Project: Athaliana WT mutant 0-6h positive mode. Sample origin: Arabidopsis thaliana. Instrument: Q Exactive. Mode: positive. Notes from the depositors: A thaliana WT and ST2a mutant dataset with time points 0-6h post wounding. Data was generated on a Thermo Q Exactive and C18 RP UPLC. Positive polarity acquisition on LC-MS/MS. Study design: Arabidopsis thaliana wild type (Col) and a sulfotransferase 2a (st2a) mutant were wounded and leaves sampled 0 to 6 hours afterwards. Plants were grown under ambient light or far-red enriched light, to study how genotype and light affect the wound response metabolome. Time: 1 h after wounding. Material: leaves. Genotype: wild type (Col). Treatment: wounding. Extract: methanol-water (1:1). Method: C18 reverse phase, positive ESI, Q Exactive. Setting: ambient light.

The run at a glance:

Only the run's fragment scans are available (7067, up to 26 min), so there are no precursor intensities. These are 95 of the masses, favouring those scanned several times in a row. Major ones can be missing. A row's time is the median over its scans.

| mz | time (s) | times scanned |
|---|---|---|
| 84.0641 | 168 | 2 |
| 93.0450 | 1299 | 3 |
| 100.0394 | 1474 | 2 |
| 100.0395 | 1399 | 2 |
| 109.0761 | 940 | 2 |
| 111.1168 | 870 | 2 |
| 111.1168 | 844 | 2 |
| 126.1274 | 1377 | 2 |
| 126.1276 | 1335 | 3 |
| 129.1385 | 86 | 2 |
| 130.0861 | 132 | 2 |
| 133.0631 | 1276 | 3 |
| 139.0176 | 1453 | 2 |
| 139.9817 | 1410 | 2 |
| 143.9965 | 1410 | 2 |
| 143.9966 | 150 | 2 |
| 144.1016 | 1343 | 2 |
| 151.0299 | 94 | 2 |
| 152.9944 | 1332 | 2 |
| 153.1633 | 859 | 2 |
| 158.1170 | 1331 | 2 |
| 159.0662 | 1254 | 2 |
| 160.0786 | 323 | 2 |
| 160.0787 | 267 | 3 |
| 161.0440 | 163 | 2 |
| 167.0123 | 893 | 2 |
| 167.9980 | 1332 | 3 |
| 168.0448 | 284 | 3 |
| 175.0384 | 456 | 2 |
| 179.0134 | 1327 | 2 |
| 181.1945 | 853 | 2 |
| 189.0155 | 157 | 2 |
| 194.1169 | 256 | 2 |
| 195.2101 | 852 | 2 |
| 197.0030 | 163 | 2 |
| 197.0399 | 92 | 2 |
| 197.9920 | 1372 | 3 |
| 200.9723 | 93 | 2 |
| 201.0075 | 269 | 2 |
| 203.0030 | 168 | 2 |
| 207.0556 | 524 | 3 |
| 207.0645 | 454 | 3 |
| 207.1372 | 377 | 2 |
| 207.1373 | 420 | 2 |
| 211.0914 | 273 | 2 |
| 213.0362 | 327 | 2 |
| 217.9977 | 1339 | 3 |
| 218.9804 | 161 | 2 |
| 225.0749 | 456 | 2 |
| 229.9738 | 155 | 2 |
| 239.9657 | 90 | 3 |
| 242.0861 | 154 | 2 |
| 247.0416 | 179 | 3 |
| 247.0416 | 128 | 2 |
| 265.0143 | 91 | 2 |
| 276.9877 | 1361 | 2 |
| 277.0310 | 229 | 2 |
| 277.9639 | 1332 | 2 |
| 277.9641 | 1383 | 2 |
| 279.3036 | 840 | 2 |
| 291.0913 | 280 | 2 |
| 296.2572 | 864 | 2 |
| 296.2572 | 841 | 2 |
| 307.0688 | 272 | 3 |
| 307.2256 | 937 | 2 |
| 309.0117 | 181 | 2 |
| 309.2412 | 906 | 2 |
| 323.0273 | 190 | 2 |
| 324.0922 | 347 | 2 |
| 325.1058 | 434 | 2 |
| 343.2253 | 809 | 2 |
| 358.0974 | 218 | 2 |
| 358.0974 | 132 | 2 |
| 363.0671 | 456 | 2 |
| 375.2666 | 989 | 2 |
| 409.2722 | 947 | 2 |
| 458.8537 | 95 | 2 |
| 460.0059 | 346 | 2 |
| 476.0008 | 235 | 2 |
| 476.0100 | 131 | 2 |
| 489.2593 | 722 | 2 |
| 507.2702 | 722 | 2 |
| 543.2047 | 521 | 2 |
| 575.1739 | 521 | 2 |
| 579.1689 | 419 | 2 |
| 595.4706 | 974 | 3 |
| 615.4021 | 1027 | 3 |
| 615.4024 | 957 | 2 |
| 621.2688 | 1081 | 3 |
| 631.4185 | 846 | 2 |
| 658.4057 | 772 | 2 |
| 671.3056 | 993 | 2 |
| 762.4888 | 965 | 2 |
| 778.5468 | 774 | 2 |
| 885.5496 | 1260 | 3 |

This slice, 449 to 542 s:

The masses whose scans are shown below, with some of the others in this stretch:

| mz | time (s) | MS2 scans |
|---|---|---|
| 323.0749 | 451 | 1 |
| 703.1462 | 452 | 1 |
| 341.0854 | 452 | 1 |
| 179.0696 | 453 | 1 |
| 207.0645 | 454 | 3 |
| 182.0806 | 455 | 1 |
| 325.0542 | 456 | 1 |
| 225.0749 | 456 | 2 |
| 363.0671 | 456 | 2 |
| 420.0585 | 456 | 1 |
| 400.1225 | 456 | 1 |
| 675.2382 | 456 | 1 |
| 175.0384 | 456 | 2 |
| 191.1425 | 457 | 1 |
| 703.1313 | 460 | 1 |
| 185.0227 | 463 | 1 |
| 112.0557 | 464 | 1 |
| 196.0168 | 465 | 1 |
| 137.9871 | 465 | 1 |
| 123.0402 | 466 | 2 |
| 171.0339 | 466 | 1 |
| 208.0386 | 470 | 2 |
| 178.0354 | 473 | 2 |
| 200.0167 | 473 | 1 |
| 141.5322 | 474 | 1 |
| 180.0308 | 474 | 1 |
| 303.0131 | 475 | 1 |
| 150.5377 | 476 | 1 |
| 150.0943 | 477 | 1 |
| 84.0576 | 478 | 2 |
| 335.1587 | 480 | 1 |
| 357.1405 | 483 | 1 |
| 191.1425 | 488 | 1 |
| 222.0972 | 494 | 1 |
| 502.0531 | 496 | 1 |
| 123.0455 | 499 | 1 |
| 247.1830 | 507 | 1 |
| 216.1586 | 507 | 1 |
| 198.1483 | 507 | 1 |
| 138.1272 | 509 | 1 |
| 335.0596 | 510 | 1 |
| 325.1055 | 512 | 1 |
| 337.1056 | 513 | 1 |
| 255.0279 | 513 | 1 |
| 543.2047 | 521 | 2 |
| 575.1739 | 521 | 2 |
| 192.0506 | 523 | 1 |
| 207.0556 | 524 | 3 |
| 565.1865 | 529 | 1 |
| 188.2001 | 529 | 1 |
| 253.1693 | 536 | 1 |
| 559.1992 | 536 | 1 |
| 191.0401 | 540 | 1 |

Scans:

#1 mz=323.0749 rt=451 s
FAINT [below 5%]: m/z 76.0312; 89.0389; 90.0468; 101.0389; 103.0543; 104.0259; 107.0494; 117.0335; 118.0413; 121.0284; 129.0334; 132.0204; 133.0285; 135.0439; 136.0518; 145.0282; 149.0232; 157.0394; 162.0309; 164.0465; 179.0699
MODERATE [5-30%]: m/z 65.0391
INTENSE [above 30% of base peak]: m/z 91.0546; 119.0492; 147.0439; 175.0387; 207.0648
C15H15O8+; most likely C15H14O8 as [M+H]+. No structure assigned. Confidence 0.84. Class: Cinnamic acids and derivatives.
Peaks:
  65.0391 C5H5+
  89.0389 C7H5+
  91.0546 C7H7+
  119.0492 C8H7O+
  147.0439 C9H7O2+
  149.0232 C8H5O3+
  175.0387 C10H7O3+
  207.0648 C11H11O4+

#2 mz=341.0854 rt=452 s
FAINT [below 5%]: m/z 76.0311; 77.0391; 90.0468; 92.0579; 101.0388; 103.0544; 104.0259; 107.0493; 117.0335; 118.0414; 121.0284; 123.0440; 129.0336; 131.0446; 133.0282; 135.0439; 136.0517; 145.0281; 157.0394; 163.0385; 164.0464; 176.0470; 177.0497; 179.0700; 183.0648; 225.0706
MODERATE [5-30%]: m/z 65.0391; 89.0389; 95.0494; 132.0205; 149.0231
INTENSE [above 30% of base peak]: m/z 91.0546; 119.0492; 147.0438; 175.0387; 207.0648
Level 2: Sinapoyl malate | C15H16O9 | [M+H]+ | COc1cc(C=CC(=O)OC(CC(=O)O)C(=O)O)cc(OC)c1O. (Phenylpropanoids and polyketides / Cinnamic acids and derivatives).
Peaks:
  65.0391 C5H5+
  89.0389 C7H5+
  91.0546 C7H7+ benzyl/tropylium
  101.0388 C8H5+
  117.0335 C8H5O+
  119.0492 C8H7O+
  129.0336 C9H5O+
  135.0439 C8H7O2+
  147.0438 C9H7O2+ coumaroyl acylium
  149.0231 C8H5O3+
  175.0387 C10H7O3+
  179.0700 C10H11O3+ from *C=Cc1cc(OC)c(O)c(OC)c1
  207.0648 C11H11O4+ from *C(=O)C=Cc1cc(OC)c(O)c(OC)c1

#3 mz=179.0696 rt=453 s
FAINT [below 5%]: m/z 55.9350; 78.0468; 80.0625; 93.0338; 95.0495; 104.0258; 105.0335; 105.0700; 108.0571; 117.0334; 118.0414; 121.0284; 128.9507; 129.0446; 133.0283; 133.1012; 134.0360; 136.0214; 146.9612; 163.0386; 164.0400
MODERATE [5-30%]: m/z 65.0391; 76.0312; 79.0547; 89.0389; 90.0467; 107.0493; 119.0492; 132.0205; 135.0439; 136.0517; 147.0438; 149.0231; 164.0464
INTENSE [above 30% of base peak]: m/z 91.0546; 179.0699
The ion is C10H11O3+. Confidence 1.00.
Peaks:
  65.0391 C5H5+
  76.0312 C6H4+•
  79.0547 C6H7+
  89.0389 C7H5+ (C3H6O3 lost)
  90.0467 C7H6+•
  91.0546 C7H7+ (C3H4O3 lost)
  93.0338 C6H5O+ (C4H6O2 lost)
  95.0495 C6H7O+ (C4H4O2 lost)
  105.0335 C7H5O+ (C3H6O2 lost)
  105.0700 C8H9+ (C2H2O3 lost)
  107.0493 C7H7O+ (C3H4O2 lost)
  119.0492 C8H7O+ (C2H4O2 lost)
  121.0284 C7H5O2+ (C3H6O lost)
  133.0283 C8H5O2+ (C2H6O lost)
  135.0439 C8H7O2+ (C2H4O lost)
  136.0517 C8H8O2+•
  147.0438 C9H7O2+ (CH4O lost)
  149.0231 C8H5O3+ (C2H6 lost)
  164.0464 C9H8O3+•
  179.0699 precursor

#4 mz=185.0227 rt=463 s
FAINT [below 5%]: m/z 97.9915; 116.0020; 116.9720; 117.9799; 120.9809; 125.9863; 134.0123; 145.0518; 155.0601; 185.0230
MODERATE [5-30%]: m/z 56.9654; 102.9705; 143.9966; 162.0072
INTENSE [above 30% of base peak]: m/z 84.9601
Likely calcium adduct ion: CaC5H9N2O3+. Confidence 0.93.

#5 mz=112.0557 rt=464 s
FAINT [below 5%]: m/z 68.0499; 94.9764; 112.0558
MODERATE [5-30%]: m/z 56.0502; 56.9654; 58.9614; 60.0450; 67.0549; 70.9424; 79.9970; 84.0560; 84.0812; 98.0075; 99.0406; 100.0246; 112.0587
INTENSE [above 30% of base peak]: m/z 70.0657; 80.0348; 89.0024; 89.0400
No confident match or formula.

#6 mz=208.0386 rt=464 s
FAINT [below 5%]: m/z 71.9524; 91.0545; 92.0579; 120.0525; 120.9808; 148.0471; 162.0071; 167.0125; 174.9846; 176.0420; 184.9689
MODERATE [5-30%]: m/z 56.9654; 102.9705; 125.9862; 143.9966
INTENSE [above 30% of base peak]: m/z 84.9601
Reads as inorganic or metal-containing ion. Confidence 0.80.

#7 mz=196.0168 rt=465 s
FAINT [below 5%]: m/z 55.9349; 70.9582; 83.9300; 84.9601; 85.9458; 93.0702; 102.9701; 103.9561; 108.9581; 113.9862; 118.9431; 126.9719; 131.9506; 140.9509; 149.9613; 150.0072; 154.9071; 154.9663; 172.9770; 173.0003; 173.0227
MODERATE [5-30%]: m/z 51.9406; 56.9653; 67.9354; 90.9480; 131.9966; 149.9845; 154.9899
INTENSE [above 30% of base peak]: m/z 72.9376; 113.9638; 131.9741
Reads as inorganic or metal-containing ion. Confidence 0.80.

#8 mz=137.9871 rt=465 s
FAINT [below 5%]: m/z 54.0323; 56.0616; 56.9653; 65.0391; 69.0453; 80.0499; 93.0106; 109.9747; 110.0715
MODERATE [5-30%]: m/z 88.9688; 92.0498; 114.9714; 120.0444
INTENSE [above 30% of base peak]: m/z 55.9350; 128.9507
Likely iron adduct ion: FeC4H6N2+. Confidence 0.96.

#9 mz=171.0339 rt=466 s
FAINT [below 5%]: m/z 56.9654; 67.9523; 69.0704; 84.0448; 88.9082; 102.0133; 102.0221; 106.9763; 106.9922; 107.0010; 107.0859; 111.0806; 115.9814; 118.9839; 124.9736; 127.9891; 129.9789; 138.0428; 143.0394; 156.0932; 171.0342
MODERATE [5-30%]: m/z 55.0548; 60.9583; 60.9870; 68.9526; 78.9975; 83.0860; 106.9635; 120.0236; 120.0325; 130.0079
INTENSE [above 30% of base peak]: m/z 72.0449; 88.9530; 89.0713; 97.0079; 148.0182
Small ions: 55.0548 C4H7+.

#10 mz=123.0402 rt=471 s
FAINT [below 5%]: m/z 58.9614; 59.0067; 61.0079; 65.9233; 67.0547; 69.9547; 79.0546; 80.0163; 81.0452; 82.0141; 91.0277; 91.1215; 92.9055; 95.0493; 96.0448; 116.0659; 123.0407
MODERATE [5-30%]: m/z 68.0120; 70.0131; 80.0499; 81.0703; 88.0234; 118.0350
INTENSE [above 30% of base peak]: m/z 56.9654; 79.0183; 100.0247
No confident match or formula.

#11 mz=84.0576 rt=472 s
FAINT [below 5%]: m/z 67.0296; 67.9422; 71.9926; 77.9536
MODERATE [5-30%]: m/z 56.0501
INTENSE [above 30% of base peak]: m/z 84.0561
Small ions: 67.0296 C3H3N2+, 56.0501 C3H6N+.

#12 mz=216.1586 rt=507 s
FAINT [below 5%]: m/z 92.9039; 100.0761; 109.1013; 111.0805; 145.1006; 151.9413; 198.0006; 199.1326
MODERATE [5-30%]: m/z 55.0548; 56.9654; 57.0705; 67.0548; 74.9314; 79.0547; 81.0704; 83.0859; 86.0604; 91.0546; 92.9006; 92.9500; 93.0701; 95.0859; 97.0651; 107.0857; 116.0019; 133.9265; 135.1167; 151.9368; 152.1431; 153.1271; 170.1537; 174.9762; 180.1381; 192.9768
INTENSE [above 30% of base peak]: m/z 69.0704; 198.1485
C11H22NO3+; most likely C11H21NO3 as [M+H]+. No structure assigned. Confidence 0.96.
Peaks:
  55.0548 C4H7+
  57.0705 C4H9+
  67.0548 C5H7+
  69.0704 C5H9+
  79.0547 C6H7+
  81.0704 C6H9+
  83.0859 C6H11+
  86.0604 C4H8NO+
  91.0546 C7H7+
  93.0701 C7H9+
  95.0859 C7H11+
  97.0651 C6H9O+
  100.0761 C5H10NO+
  107.0857 C8H11+
  109.1013 C8H13+
  111.0805 C7H11O+
  135.1167 C10H15+
  145.1006 C11H13+
  152.1431 C10H18N+ (CH2O2 + H2O lost)
  153.1271 C10H17O+ (CH5NO2 lost)
  170.1537 C10H20NO+ (CH2O2 lost)
  180.1381 C11H18NO+ (2 H2O lost)
  198.1485 C11H20NO2+ (H2O lost)
  199.1326 C11H19O3+ (NH3 lost)
Structure candidates for C11H21NO3 [M+H]+, most likely first:
  11-amino-11-oxoundecanoic acid, NC(=O)CCCCCCCCCC(=O)O (in silico), p=0.12
  other, p=0.88

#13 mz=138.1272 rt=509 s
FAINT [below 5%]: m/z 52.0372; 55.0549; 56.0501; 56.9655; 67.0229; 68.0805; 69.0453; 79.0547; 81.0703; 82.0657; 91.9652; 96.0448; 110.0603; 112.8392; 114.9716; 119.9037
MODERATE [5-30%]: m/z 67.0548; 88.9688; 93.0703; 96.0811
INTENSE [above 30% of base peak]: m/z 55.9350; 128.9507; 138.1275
The ion is C9H16N+. May be an in-source fragment. Some main peaks are unassigned, so the spectrum may be mixed.

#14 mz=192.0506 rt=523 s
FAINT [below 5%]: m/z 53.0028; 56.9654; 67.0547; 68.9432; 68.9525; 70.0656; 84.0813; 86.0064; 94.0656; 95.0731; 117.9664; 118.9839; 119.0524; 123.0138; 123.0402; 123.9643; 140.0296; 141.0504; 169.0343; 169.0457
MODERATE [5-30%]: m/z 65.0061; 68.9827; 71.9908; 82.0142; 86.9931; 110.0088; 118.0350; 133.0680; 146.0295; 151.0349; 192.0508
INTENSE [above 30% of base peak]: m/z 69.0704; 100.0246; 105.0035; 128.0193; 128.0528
C7H14NOS2+; most likely C7H13NOS2 as [M+H]+. No structure assigned.

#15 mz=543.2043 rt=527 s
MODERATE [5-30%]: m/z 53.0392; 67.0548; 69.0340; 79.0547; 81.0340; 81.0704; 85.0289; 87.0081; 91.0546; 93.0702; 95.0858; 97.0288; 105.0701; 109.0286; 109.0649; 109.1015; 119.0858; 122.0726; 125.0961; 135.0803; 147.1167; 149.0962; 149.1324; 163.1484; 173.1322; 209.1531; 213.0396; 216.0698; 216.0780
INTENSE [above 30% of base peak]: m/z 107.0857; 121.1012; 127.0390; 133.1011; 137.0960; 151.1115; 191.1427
C25H35O13+; most likely C25H34O13 as [M+H]+. No structure assigned. Confidence 0.86.
Peaks:
  53.0392 C4H5+
  67.0548 C5H7+
  69.0340 C4H5O+
  79.0547 C6H7+
  81.0340 C5H5O+
  81.0704 C6H9+
  85.0289 C4H5O2+
  87.0081 C3H3O3+
  91.0546 C7H7+
  93.0702 C7H9+
  95.0858 C7H11+
  97.0288 C5H5O2+
  105.0701 C8H9+
  107.0857 C8H11+
  109.0286 C6H5O2+
  109.0649 C7H9O+
  109.1015 C8H13+
  119.0858 C9H11+
  121.1012 C9H13+
  122.0726 C8H10O+•
  125.0961 C8H13O+
  127.0390 C6H7O3+
  133.1011 C10H13+
  135.0803 C9H11O+
  137.0960 C9H13O+
  147.1167 C11H15+
  149.0962 C10H13O+
  149.1324 C11H17+
  151.1115 C10H15O+
  163.1484 C12H19+
  173.1322 C13H17+
  191.1427 C13H19O+
  209.1531 C13H21O2+
  213.0396 C9H9O6+
  216.0780 C13H12O3+•
Structure candidates for C25H34O13 [M+H]+, most likely first:
  CC1=CC(=O)CC(C)(C)C1C=CC(C)OC1OC(COC(=O)CC(=O)O)C(O)C(OC(=O)CC(=O)O)C1O (in silico), p=0.11
  other, p=0.89

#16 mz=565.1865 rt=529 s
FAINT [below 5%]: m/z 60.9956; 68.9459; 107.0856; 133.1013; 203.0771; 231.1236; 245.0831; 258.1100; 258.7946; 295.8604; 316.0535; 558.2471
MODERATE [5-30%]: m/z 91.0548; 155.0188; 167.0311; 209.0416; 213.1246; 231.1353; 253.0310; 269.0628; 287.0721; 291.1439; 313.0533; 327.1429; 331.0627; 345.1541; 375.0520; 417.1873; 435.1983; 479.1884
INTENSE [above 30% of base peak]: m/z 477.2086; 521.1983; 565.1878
C25H34NaO13+; most likely C25H34O13 as [M+Na]+. No structure assigned.

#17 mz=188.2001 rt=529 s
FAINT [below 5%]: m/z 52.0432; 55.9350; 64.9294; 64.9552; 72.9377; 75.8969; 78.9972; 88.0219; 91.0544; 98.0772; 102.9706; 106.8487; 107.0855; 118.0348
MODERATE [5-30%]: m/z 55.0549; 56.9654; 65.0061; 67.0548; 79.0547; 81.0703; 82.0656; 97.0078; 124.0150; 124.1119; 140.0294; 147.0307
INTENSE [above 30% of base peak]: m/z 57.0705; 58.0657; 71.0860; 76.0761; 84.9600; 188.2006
C11H26NO+; most likely C11H25NO as [M+H]+. No structure assigned. Confidence 0.99.
Peaks:
  55.0549 C4H7+
  57.0705 C4H9+
  58.0657 C3H8N+
  67.0548 C5H7+
  71.0860 C5H11+
  76.0761 C3H10NO+
  81.0703 C6H9+
  188.2006 precursor

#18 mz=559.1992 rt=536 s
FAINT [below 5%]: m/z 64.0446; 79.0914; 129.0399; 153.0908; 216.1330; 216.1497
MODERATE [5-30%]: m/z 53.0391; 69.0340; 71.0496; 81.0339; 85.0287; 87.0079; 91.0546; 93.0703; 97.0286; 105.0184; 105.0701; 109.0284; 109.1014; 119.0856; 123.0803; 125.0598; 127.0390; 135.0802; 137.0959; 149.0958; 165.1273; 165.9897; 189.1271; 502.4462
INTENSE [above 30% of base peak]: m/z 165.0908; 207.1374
C25H35O14+; most likely C25H34O14 as [M+H]+. No structure assigned. Confidence 0.85.
Peaks:
  53.0391 C4H5+
  69.0340 C4H5O+
  71.0496 C4H7O+
  81.0339 C5H5O+
  85.0287 C4H5O2+
  87.0079 C3H3O3+
  91.0546 C7H7+
  93.0703 C7H9+
  97.0286 C5H5O2+
  105.0184 C3H5O4+
  105.0701 C8H9+
  109.0284 C6H5O2+
  109.1014 C8H13+
  119.0856 C9H11+
  123.0803 C8H11O+
  125.0598 C7H9O2+
  127.0390 C6H7O3+
  135.0802 C9H11O+
  137.0959 C9H13O+
  149.0958 C10H13O+
  153.0908 C9H13O2+
  165.0908 C10H13O2+
  165.1273 C11H17O+
  189.1271 C13H17O+
  207.1374 C13H19O2+

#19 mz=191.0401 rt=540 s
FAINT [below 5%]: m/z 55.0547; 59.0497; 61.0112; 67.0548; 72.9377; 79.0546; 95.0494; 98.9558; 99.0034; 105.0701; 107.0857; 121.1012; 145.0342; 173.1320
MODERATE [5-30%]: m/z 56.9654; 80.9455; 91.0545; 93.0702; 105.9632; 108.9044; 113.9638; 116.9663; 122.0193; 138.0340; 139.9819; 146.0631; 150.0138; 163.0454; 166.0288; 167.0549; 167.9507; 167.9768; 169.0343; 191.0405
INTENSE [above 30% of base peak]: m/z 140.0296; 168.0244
Unassigned.

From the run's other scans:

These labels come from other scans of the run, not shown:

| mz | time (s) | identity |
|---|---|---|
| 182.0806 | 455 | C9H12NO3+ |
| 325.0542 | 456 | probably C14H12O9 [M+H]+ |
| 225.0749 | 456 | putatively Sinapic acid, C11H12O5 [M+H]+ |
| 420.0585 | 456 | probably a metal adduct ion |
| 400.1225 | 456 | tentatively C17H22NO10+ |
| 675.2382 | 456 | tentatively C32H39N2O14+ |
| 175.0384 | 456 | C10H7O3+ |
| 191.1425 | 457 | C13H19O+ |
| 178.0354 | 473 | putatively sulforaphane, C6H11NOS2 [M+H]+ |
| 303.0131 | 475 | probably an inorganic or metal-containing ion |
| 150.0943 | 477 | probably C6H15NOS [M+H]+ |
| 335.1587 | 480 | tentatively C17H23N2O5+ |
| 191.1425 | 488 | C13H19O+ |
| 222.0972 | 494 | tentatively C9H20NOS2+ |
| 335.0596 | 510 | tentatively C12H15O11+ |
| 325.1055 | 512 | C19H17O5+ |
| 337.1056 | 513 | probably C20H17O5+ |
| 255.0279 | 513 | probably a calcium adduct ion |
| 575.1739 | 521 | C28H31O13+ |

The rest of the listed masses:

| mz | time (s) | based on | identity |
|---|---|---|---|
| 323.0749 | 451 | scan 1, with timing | probably [M+H-H2O]+ of the molecule that gives 341.0854 (putatively Sinapoyl malate) |
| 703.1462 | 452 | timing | probably [2M+Na]+ of the molecule that gives 341.0854 (putatively Sinapoyl malate) |
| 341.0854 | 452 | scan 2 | putatively Sinapoyl malate, C15H16O9 [M+H]+ |
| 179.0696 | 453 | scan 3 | C10H11O3+ |
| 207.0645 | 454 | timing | probably [M+H-H2O]+ of the molecule that gives 225.0749 (putatively Sinapic acid) |
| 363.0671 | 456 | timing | probably [M+Na]+ of the molecule that gives 341.0854 (putatively Sinapoyl malate) |
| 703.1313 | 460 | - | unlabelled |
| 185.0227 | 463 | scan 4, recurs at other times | probably a calcium adduct ion (perhaps background, or a peak's tail) |
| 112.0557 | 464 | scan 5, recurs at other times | unlabelled (perhaps background, or a peak's tail) |
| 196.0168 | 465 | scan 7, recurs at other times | probably an inorganic or metal-containing ion (perhaps background, or a peak's tail) |
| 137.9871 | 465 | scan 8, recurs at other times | probably an iron adduct ion (perhaps background, or a peak's tail) |
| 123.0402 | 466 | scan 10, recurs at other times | unlabelled (perhaps background, or a peak's tail) |
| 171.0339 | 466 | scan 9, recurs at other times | unlabelled (perhaps background, or a peak's tail) |
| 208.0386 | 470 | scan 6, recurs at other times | probably an inorganic or metal-containing ion (perhaps background, or a peak's tail) |
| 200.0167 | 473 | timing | probably [M+Na]+ of the molecule that gives 178.0354 (putatively sulforaphane) |
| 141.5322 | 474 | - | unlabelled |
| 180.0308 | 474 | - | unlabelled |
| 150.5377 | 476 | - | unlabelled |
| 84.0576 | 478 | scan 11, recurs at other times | unlabelled (perhaps background, or a peak's tail) |
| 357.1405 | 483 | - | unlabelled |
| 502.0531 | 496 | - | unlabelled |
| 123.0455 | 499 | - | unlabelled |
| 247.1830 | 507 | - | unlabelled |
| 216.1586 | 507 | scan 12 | probably C11H21NO3 [M+H]+ |
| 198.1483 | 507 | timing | probably [M+H-H2O]+ of the molecule that gives 216.1586 (C11H21NO3) |
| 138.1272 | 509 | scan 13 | probably C9H16N+ (the spectrum may be mixed) |
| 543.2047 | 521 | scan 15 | probably C25H34O13 [M+H]+ |
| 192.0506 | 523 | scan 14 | probably C7H13NOS2 [M+H]+ |
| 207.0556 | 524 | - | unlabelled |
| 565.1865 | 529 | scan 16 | probably C25H34O13 [M+Na]+ |
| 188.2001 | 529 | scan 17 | probably C11H25NO [M+H]+ |
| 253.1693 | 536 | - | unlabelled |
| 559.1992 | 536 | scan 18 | probably C25H34O14 [M+H]+ |
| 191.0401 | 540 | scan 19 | unlabelled |

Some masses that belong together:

- At 452 s, 4 masses probably come from one molecule, putatively Sinapoyl malate (C15H16O9): 341.0854 [M+H]+, 363.0671 [M+Na]+, 323.0749 [M+H-H2O]+ and 703.1462 [2M+Na]+.
- At 456 s, 2 masses probably come from one molecule, putatively Sinapic acid (C11H12O5): 225.0749 [M+H]+ and 207.0645 [M+H-H2O]+.
- At 473 s, 2 masses probably come from one molecule, putatively sulforaphane (C6H11NOS2): 178.0354 [M+H]+ and 200.0167 [M+Na]+.
- At 507 s, 2 masses probably come from one molecule, C11H21NO3: 216.1586 [M+H]+ and 198.1483 [M+H-H2O]+.